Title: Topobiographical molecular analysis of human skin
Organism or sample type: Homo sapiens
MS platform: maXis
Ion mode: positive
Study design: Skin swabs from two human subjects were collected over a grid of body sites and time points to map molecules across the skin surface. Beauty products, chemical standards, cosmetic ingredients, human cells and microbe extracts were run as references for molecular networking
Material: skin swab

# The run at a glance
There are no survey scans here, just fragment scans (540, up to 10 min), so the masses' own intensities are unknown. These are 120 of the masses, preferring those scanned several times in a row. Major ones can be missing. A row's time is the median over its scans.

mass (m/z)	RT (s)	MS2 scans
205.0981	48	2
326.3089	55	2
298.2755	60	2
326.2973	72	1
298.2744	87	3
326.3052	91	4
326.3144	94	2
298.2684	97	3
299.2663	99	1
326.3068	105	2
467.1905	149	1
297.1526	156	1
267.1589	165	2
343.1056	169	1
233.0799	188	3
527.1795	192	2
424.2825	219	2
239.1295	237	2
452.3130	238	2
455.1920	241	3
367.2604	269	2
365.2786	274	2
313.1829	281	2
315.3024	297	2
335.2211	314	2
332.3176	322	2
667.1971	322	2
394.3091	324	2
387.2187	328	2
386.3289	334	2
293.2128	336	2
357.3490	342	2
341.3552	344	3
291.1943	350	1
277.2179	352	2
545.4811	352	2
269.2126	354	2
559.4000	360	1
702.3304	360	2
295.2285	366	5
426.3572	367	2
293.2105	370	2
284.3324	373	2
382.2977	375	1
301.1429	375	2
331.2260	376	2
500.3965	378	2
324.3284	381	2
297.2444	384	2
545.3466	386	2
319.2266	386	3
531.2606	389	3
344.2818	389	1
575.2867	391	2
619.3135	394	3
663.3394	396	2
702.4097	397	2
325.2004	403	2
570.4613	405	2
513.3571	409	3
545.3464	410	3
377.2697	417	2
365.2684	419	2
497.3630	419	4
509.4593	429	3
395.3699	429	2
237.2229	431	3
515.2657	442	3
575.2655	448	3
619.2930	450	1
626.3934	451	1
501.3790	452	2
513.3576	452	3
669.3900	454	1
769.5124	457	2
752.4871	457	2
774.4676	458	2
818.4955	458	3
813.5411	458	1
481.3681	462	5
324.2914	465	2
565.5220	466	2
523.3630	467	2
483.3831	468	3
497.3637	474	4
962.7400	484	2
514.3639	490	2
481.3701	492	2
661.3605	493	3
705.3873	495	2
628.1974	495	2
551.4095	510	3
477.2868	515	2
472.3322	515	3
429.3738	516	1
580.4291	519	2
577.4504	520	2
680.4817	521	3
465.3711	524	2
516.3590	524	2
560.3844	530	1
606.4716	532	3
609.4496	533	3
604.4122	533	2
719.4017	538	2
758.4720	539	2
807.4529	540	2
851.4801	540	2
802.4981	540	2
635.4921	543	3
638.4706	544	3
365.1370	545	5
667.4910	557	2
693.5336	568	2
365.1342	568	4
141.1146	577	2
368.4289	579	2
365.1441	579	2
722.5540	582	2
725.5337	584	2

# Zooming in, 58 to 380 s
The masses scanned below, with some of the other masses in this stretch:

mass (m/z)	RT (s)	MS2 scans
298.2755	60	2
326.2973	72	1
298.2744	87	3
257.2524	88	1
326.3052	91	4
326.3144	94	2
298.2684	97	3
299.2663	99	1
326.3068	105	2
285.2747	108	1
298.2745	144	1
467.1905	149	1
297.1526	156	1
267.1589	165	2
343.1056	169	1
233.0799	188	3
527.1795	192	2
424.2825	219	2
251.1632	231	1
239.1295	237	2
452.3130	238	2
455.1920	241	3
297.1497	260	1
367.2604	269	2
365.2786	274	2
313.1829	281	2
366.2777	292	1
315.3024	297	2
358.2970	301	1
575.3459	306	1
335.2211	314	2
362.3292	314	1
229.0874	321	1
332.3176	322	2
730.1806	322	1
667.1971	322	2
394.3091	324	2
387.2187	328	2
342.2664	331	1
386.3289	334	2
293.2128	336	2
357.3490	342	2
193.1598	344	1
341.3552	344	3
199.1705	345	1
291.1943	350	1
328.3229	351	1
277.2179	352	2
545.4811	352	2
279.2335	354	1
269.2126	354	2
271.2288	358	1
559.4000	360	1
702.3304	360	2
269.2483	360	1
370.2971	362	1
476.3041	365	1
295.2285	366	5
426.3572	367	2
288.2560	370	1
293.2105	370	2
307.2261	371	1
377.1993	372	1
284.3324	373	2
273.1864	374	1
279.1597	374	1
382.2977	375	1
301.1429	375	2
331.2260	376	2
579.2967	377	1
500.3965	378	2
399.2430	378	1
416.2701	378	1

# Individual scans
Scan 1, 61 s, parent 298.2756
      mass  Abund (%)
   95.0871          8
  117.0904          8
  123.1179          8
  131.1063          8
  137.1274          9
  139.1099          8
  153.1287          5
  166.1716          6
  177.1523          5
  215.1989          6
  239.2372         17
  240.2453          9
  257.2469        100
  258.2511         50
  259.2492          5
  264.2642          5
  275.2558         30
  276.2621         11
Assigned product ions: 257.2469 C16H33O2+, 239.2372 C16H31O+, 139.1099 C9H15O+, 131.1063 C7H15O2+, 123.1179 C9H15+, 117.0904 C6H13O2+. Ion formula C18H36NO2+; adduct and structure open.

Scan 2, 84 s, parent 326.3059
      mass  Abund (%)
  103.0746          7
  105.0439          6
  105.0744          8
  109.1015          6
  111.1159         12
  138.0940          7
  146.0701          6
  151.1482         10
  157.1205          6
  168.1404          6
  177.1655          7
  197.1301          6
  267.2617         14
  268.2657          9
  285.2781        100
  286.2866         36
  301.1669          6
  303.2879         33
Ion formula C20H40NO2+; adduct and structure open.

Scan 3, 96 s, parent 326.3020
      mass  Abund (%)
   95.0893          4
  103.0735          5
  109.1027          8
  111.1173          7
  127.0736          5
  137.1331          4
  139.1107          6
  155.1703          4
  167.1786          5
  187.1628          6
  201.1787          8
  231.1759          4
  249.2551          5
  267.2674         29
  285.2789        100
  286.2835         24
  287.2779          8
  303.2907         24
Ion formula C20H40NO2+; adduct and structure open.

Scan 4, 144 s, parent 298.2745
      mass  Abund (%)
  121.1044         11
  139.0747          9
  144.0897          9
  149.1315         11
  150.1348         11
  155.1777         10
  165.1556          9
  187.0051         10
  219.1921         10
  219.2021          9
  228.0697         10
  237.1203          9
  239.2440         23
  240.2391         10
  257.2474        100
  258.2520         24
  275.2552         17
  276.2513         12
Peaks explained: 257.2474 C16H33O2+, 155.1777 C11H23+, 149.1315 C11H17+, 139.0747 C8H11O2+. Ion formula C18H36NO2+; adduct and structure open.

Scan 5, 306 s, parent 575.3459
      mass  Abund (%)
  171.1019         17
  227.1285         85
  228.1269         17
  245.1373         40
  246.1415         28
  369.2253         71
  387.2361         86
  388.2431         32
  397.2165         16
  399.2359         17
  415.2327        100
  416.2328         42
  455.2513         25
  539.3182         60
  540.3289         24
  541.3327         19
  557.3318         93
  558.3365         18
Peaks explained: 557.3318 C29H49O10+, 415.2327 C21H35O8+. C29H51O11+; most likely C29H50O11 as [M+H]+. No structure assigned.

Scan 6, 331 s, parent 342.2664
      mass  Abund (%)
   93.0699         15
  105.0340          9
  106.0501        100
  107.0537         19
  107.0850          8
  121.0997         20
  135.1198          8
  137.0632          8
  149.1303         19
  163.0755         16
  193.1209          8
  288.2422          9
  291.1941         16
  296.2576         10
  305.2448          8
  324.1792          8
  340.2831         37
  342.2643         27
Assigned ions: 121.0997 C9H13+, 106.0501 C3H8NO3+. Ion formula C19H36NO4+; adduct and structure open.

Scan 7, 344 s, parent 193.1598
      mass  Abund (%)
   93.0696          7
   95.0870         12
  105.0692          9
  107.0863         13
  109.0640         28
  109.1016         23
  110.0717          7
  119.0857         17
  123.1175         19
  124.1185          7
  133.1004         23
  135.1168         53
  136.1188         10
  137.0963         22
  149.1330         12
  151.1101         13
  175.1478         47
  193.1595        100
Ion formula C13H21O+; adduct and structure open.
Chance of each structure for C13H20O [M+H]+: 0.16 pseudoionone, CC(=O)C=CC=C(C)CCC=C(C)C; 0.09 Ionone, CC(=O)C=CC1C(C)=CCCC1(C)C; 0.75 something else

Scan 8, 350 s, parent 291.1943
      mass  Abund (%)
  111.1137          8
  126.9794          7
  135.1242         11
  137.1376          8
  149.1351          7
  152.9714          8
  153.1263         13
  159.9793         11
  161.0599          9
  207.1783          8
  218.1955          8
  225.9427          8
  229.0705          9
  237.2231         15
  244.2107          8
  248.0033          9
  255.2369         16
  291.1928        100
Tentative composition C16H28NaO3+. This ion alone may not settle the call.

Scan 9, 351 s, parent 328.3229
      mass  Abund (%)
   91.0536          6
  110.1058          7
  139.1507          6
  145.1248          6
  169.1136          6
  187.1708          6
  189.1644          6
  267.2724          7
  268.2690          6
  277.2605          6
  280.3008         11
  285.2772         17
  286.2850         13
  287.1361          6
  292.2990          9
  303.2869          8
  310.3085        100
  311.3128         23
Precursor loses H2O to 310.3085. Tentative composition C20H42NO2+.

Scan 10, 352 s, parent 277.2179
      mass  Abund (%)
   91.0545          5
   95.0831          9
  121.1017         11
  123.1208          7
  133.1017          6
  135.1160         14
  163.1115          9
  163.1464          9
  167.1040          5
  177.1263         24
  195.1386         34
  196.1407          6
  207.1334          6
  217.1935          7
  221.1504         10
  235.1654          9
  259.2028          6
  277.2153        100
Tentative composition C18H29O2+.

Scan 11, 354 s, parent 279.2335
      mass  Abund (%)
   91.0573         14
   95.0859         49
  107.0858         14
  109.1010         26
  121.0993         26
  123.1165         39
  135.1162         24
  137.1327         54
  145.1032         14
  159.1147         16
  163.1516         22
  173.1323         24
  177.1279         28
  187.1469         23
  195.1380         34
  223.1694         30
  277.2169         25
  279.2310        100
Precursor loses C4H8 to 223.1694. Ion formula C18H31O2+; adduct and structure open. Class: Fatty Acyls.

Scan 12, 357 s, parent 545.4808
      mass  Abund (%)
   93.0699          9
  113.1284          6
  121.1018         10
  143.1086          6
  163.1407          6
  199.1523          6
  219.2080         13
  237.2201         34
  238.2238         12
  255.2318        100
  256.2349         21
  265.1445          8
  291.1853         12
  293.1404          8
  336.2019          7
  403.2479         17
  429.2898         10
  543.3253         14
Tentative composition C32H65O6+. A better scan would help confirm this.

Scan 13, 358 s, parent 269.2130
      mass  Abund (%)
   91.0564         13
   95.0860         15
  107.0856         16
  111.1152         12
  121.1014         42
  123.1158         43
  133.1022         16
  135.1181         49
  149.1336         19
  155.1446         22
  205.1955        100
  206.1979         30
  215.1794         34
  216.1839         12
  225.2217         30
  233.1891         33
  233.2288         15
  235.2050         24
Ion formula C16H29O3+; adduct and structure open.

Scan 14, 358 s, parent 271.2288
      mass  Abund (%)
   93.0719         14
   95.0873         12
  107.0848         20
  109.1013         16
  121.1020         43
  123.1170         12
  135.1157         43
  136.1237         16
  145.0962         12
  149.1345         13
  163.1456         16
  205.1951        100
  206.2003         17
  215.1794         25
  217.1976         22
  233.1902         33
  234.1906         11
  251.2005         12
Precursor loses 3 H2O to 217.1976. Peaks explained: 205.1951 C15H25+, 135.1157 C10H15+, 121.1020 C9H13+, 107.0848 C8H11+. Tentative composition C16H31O3+.

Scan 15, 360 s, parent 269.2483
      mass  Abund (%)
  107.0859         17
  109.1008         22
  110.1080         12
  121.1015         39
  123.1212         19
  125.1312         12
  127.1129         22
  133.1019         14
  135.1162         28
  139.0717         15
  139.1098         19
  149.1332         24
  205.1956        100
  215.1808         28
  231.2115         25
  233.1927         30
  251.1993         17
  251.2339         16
Fragment formulas: 205.1956 C15H25+, 135.1162 C10H15+, 121.1015 C9H13+. Ion formula C17H33O2+; adduct and structure open.

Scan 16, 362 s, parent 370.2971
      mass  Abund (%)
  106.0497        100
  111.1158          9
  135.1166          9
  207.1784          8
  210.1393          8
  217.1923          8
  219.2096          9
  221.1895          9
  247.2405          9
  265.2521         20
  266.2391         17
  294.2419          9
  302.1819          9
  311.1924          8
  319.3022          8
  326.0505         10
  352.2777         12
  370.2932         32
Fragment formulas: 265.2521 C18H33O+, 221.1895 C15H25O+, 135.1166 C10H15+, 106.0497 C3H8NO3+. Tentative composition C21H40NO4+.

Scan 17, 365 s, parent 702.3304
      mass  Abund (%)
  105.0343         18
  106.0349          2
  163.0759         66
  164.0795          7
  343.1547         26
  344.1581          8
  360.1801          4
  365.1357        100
Tentative composition C40H48NO10+. This ion alone may not settle the call.

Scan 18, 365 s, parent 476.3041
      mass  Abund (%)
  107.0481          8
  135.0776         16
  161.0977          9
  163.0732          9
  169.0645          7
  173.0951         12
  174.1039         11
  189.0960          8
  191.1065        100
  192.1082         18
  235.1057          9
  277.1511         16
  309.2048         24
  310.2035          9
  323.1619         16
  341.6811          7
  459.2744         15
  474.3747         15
Precursor loses NH3 to 459.2744. Peaks explained: 459.2744 C27H39O6+, 309.2048 C18H29O4+, 191.1065 C12H15O2+, 173.0951 C12H13O+. Tentative composition C27H42NO6+.
Chance of each structure for C27H38O6 [M+NH4]+: 0.20 CCCCOCCOCC(O)COc1ccc(C(C)(C)c2ccc(OCC3CO3)cc2)cc1; 0.80 something else

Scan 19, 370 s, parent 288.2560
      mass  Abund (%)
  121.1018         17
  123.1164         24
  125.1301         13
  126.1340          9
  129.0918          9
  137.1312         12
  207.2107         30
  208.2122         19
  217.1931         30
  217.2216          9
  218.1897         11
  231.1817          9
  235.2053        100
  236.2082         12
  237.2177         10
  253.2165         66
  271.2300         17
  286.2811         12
Precursor loses NH3 to 271.2300, H2O + NH3 to 253.2165. Tentative composition C16H34NO3+.

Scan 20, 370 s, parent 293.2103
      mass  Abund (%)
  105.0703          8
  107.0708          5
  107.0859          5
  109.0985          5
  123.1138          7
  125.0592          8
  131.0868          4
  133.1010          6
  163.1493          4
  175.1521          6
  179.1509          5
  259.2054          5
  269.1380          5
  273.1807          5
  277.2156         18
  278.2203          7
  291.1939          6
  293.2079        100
Tentative composition C18H29O3+. A better scan would help confirm this.

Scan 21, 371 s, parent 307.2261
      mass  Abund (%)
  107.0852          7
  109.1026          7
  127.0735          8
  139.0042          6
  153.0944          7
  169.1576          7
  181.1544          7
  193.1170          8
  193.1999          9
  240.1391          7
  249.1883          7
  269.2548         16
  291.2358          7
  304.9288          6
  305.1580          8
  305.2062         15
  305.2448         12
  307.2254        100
Tentative composition C19H31O3+. A better scan would help confirm this.

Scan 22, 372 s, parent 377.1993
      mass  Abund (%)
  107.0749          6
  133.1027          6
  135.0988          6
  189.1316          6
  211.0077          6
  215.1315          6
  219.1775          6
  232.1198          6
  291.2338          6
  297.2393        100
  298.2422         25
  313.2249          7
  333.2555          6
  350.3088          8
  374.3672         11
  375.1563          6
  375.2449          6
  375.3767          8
Precursor loses SO3 to 297.2393. C16H34NaO6S+; most likely C16H34O6S as [M+Na]+. No structure assigned. A better scan would help confirm this.
Chance of each structure for C16H34O6S [M+Na]+: 0.29 2-(2-dodecoxyethoxy)ethyl hydrogen sulfate, CCCCCCCCCCCCOCCOCCOS(=O)(=O)O; 0.71 something else

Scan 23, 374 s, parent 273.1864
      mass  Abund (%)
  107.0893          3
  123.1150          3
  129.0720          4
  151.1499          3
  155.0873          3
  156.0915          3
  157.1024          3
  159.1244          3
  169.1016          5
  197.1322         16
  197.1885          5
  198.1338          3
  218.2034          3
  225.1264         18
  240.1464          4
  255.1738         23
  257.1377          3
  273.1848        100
Precursor loses H2O to 255.1738. Assigned ions: 255.1738 C18H23O+, 225.1264 C16H17O+, 197.1322 C15H17+, 169.1016 C13H13+, 123.1150 C9H15+. [M+H]+ of C18H24O2; best candidate, uncertain: Galaxolidone, CC1COC(=O)c2cc3c(cc21)C(C)(C)C(C)C3(C)C.
Chance of each structure for C18H24O2 [M+H]+: 0.52 Galaxolidone, CC1COC(=O)c2cc3c(cc21)C(C)(C)C(C)C3(C)C; 0.48 something else

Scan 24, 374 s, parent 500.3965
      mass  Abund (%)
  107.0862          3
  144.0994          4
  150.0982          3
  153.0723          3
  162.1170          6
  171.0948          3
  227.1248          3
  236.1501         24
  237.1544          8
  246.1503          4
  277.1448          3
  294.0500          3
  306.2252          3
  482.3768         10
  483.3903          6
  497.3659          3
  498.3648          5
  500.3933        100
Tentative composition C28H54NO6+.

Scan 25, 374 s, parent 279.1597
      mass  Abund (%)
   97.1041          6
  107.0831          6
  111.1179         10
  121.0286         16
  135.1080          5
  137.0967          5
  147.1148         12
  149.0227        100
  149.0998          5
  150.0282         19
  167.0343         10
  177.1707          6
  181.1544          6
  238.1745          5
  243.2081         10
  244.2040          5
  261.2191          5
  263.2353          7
Precursor loses C5H8O4 to 147.1148. C16H23O4+; most likely C16H22O4 as [M+H]+. No structure assigned.
Chance of each structure for C16H22O4 [M+H]+: 0.07 Dibutyl phthalate, CCCCOC(=O)c1ccccc1C(=O)OCCCC; 0.06 Diisobutyl phthalate, CC(C)COC(=O)c1ccccc1C(=O)OCC(C)C; 0.87 something else

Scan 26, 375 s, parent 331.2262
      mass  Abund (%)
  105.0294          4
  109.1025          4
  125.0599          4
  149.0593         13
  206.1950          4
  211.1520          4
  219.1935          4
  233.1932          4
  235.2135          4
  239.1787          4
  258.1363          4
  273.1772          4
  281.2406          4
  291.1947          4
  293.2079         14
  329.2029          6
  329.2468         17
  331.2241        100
Tentative composition C21H31O3+. A better scan would help confirm this.

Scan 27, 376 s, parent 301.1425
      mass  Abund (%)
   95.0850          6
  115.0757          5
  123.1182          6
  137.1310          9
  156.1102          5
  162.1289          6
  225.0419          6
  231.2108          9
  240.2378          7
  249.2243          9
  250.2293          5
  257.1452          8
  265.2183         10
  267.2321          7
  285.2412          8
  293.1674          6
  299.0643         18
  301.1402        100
Elutes with scan 25, and together they fit one molecule, C16H22O4, as [M+H]+ there and [M+Na]+ here. That would make the ion C16H22NaO4+.

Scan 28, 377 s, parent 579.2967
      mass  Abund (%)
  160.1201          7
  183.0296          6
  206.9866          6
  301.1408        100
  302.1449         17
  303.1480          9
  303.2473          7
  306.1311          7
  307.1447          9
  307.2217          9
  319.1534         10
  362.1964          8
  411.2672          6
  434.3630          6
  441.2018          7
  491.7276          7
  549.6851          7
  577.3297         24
Comes out with scan 25, and together they fit one molecule, C16H22O4, as [M+H]+ there and [2M+Na]+ here. That would make the ion C32H44NaO8+.

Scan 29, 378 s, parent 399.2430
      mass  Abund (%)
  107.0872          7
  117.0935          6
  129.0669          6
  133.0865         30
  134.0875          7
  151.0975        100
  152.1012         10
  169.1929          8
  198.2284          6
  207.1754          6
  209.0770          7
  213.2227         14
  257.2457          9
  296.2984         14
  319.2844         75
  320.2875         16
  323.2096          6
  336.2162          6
Precursor loses SO3 to 319.2844. Likely 2-[2-(2-dodecoxyethoxy)ethoxy]ethyl hydrogen sulfate, CCCCCCCCCCCCOCCOCCOCCOS(=O)(=O)O or a close isomer (C18H38O7S, [M+H]+).

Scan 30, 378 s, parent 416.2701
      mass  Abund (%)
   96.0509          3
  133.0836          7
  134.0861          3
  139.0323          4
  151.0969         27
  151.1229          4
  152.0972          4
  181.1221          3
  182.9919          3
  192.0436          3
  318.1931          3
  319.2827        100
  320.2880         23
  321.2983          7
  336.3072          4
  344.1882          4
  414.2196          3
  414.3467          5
Elutes with scan 29, and the two masses fit one molecule, C18H38O7S, as [M+H]+ there and [M+NH4]+ here. Assigned ions: 319.2827 C18H39O4+, 151.0969 C6H15O4+, 133.0836 C6H13O3+. Likely 2-[2-(2-dodecoxyethoxy)ethoxy]ethyl hydrogen sulfate, CCCCCCCCCCCCOCCOCCOCCOS(=O)(=O)O or a close isomer (C18H38O7S, [M+NH4]+).

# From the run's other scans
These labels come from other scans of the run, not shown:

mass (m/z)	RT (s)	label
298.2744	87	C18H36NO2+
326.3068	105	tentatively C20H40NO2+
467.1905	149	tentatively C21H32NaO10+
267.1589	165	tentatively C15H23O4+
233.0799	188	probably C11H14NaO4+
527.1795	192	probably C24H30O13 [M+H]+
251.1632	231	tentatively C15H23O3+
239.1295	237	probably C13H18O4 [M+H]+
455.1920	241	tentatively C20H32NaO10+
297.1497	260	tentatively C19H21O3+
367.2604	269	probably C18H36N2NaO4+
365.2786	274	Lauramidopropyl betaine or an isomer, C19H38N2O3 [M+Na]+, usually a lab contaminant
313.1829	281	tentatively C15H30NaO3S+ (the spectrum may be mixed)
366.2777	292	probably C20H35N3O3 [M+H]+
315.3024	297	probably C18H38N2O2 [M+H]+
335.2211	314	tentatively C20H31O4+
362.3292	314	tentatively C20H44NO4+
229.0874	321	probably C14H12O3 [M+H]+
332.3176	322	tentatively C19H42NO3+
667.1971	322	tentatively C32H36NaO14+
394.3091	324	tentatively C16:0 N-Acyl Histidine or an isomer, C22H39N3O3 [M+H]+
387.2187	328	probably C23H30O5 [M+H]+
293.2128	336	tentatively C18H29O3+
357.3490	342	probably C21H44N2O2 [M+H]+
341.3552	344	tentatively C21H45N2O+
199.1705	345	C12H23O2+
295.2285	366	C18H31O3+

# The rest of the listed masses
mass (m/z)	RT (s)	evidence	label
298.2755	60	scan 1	C18H36NO2+
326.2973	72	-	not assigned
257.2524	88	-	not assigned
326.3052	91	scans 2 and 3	C20H40NO2+
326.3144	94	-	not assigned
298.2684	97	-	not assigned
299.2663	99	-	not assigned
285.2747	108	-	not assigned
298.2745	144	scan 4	C18H36NO2+
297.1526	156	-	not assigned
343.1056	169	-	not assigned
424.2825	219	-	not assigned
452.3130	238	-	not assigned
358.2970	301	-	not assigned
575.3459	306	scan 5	probably C29H50O11 [M+H]+
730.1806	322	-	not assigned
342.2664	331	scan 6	C19H36NO4+
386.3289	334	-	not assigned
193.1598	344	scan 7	C13H21O+
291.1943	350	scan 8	tentatively C16H28NaO3+
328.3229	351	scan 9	tentatively C20H42NO2+
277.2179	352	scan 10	tentatively C18H29O2+
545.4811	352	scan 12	tentatively C32H65O6+
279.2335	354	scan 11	C18H31O2+
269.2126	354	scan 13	C16H29O3+
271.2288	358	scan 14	tentatively C16H31O3+
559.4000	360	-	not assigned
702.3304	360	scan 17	tentatively C40H48NO10+
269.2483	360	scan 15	C17H33O2+
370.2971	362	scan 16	tentatively C21H40NO4+
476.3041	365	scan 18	tentatively C27H42NO6+
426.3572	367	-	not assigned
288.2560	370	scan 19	tentatively C16H34NO3+
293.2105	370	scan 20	tentatively C18H29O3+
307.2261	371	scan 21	tentatively C19H31O3+
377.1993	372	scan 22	probably C16H34O6S [M+Na]+
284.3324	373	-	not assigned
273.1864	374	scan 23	tentatively Galaxolidone, C18H24O2 [M+H]+, usually a lab contaminant
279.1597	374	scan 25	probably C16H22O4 [M+H]+
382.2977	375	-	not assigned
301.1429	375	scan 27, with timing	probably [M+Na]+ of the molecule that gives 279.1597 (C16H22O4)
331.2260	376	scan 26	tentatively C21H31O3+
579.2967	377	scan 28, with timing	probably [2M+Na]+ of the molecule that gives 279.1597 (C16H22O4)
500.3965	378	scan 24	tentatively C28H54NO6+
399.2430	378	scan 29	likely 2-[2-(2-dodecoxyethoxy)ethoxy]ethyl hydrogen sulfate or an isomer, C18H38O7S [M+H]+, usually a lab contaminant
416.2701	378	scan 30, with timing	probably [M+NH4]+ of the molecule that gives 399.2430 (C18H38O7S), usually a lab contaminant

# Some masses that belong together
- At 374 s, 3 masses probably come from one molecule, C16H22O4: 279.1597 [M+H]+, 301.1429 [M+Na]+ and 579.2967 [2M+Na]+.
- At 378 s, 2 masses probably come from one molecule, likely 2-[2-(2-dodecoxyethoxy)ethoxy]ethyl hydrogen sulfate or an isomer (C18H38O7S), usually a lab contaminant: 399.2430 [M+H]+ and 416.2701 [M+NH4]+.